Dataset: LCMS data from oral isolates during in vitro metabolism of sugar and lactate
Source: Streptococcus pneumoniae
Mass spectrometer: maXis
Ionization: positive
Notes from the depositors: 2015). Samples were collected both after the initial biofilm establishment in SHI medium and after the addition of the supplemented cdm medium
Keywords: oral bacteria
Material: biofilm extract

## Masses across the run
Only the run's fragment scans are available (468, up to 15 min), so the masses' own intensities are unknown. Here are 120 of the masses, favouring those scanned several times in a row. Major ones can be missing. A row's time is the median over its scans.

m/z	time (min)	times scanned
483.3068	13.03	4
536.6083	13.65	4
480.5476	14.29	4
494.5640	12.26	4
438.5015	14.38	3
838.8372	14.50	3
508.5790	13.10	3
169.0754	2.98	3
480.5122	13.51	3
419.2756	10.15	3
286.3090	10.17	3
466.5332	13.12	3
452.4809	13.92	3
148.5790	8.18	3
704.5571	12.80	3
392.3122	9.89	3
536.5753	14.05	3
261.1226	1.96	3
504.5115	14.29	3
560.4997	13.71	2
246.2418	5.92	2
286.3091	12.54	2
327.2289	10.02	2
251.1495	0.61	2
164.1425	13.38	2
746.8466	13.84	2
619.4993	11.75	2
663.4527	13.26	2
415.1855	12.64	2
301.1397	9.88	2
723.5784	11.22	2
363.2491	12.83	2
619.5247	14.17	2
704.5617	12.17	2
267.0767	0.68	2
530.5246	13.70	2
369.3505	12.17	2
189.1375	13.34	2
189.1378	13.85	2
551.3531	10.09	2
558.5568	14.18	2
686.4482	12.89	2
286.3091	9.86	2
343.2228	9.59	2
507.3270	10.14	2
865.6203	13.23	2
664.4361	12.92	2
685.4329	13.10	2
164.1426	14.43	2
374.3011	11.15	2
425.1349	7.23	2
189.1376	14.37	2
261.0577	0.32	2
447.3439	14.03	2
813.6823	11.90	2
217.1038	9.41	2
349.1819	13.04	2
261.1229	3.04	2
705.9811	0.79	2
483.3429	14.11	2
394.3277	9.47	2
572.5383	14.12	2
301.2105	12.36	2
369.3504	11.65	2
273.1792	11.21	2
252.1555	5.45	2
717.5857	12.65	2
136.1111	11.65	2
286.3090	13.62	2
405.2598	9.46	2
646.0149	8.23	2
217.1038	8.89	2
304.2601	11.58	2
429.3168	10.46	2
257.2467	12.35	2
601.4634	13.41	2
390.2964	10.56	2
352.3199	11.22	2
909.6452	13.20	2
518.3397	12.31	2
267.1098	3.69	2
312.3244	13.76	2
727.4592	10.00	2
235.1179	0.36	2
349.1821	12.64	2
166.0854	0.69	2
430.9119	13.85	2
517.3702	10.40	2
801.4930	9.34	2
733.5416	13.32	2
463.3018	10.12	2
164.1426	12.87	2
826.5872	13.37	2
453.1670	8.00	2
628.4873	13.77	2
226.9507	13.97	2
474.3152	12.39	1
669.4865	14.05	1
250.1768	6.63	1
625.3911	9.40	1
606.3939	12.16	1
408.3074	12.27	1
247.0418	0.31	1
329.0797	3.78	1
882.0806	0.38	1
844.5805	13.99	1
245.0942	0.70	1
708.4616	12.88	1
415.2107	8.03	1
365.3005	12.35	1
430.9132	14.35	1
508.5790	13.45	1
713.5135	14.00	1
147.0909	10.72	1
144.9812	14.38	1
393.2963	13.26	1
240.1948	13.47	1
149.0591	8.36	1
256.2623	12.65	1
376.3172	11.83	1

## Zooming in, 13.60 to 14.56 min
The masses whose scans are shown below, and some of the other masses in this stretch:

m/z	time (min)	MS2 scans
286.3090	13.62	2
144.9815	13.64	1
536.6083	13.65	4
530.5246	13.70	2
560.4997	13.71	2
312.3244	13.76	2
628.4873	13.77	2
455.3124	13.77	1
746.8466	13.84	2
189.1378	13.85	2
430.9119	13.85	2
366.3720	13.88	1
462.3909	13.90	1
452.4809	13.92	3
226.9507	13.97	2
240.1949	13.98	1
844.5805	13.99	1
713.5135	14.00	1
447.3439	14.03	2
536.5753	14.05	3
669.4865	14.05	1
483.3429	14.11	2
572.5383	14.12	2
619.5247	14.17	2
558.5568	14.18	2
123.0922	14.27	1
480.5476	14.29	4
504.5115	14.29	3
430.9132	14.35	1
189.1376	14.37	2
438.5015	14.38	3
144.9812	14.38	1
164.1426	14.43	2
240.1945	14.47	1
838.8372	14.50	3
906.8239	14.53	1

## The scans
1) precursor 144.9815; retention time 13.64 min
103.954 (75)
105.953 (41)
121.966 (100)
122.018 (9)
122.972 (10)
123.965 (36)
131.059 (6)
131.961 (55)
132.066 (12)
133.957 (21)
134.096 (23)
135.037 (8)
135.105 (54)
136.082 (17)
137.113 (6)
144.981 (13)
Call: Reads as inorganic or metal-containing ion. (p = 0.80)

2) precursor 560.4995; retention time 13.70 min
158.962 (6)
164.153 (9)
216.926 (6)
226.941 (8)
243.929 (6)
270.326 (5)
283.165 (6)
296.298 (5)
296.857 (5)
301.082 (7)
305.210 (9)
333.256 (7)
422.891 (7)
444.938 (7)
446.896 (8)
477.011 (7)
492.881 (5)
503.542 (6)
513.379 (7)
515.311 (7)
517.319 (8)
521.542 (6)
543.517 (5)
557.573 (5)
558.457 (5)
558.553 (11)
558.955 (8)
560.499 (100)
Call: Tentative composition C34H67NNaO3+. This ion alone may not settle the call.

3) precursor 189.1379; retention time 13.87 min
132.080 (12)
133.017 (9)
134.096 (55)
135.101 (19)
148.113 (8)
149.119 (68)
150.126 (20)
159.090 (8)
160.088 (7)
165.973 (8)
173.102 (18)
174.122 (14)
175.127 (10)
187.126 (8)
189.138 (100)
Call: The ion is C12H17N2+. A better scan would help confirm this. (p = 0.97).
Peaks:
189.138: precursor
159.090: C10H11N2+ (loss of C2H6)
150.126: C10H16N+ (loss of C2HN)
148.113: C10H14N+ (loss of C2H3N)
134.096: C9H12N+ (loss of C3H5N)
132.080: C9H10N+ (loss of C3H7N)

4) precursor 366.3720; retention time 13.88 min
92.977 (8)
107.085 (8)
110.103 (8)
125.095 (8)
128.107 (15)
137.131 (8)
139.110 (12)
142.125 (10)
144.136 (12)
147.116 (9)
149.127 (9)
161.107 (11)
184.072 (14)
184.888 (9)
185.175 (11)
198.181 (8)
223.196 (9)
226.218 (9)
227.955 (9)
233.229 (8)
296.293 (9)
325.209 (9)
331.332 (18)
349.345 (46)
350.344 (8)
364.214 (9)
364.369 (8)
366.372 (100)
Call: The ion is C24H48NO+. A better scan would help confirm this.

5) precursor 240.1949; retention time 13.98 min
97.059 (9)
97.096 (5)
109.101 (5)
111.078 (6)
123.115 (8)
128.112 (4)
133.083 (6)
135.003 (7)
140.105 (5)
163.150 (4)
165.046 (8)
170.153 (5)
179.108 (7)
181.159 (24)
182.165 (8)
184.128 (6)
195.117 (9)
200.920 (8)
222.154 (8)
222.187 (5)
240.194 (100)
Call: Tentative composition C14H26NO2+. A better scan would help confirm this.

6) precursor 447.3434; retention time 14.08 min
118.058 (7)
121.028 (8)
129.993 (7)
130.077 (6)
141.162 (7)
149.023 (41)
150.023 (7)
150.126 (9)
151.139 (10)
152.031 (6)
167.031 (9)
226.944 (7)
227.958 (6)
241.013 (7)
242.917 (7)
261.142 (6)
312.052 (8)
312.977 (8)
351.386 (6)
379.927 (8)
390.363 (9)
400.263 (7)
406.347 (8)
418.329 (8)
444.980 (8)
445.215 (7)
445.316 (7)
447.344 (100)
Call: Tentative composition C28H47O4+. A better scan would help confirm this.

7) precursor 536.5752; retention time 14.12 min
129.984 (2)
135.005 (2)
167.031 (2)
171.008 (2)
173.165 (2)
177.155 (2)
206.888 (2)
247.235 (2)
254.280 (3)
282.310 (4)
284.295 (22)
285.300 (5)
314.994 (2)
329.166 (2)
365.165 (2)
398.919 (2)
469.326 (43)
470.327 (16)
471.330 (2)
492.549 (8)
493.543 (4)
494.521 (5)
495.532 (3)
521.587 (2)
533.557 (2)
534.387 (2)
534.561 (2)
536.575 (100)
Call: Tentative composition C36H74NO+. A better scan would help confirm this.

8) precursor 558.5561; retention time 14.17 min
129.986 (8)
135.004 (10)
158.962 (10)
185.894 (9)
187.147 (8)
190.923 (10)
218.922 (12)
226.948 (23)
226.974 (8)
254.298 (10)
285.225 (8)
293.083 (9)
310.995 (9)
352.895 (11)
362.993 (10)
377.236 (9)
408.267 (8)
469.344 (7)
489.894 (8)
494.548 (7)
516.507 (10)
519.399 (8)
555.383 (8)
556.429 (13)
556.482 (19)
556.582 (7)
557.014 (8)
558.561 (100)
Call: Tentative composition C36H73NNaO+. This ion alone may not settle the call.

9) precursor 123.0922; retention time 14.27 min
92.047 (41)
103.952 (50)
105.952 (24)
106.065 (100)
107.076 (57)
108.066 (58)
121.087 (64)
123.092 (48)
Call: The ion is C7H11N2+. A better scan would help confirm this.

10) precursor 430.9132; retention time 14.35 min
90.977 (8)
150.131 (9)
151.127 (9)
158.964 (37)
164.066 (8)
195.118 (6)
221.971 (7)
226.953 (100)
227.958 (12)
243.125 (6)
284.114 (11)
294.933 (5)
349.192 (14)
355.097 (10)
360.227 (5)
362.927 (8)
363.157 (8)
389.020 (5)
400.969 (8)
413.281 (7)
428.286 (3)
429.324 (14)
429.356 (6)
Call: Reads as salt cluster ion. A better scan would help confirm this. (p = 0.73)

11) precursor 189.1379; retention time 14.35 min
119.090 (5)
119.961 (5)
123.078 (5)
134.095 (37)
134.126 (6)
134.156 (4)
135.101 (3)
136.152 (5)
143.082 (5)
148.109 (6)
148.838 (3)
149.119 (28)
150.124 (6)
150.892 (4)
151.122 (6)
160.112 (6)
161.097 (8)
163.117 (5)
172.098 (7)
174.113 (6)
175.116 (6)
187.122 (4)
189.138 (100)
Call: The ion is C12H17N2+. A better scan would help confirm this.

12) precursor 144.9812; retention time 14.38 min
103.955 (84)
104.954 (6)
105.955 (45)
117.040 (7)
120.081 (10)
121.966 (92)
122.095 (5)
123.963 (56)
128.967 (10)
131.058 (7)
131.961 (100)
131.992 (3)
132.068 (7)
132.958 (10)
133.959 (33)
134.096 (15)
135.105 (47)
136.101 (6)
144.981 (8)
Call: Reads as inorganic or metal-containing ion. (p = 0.80)

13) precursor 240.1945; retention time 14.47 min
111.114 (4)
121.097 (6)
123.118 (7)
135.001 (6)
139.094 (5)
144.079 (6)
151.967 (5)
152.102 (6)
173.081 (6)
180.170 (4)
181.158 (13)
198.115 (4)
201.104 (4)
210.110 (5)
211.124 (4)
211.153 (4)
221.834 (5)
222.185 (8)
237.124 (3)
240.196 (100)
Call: Tentative composition C14H26NO2+. A better scan would help confirm this.

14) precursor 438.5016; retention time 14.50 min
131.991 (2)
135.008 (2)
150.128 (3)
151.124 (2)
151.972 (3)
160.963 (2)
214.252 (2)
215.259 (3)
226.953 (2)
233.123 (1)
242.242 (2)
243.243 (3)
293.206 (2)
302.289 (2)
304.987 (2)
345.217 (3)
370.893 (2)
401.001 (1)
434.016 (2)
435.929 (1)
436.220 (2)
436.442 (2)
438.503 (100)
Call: Tentative composition C30H64N+. A better scan would help confirm this.

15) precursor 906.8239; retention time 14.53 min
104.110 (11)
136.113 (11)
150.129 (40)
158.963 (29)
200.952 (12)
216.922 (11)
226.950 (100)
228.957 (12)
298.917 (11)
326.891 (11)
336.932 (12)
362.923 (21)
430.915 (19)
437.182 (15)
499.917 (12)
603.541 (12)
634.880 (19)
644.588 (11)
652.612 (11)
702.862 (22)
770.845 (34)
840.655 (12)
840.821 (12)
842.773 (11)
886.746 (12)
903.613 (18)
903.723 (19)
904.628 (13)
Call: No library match. No confident formula. Low-mass fragments fit 150.129 C10H16N+, 136.113 C9H14N+.

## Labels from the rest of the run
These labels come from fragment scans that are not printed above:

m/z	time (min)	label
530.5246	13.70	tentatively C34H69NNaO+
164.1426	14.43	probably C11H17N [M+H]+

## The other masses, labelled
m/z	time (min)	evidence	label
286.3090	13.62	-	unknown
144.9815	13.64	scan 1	probably an inorganic or metal-containing ion
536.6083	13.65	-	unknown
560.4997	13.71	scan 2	tentatively C34H67NNaO3+
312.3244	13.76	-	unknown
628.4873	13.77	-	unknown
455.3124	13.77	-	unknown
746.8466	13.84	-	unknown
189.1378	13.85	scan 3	probably C12H17N2+
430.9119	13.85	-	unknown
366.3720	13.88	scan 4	probably C24H48NO+
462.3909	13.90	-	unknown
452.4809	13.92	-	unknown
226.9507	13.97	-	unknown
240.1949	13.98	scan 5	tentatively C14H26NO2+
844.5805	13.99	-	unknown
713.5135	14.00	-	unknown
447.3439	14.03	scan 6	tentatively C28H47O4+
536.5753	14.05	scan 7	tentatively C36H74NO+
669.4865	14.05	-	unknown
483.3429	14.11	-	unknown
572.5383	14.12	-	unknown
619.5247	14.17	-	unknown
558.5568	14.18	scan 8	tentatively C36H73NNaO+
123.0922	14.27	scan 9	probably C7H11N2+
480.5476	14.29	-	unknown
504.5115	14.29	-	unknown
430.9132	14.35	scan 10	probably a salt cluster ion
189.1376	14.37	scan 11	probably C12H17N2+
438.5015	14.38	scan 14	tentatively C30H64N+
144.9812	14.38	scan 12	probably an inorganic or metal-containing ion
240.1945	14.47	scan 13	tentatively C14H26NO2+
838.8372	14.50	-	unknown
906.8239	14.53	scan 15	unknown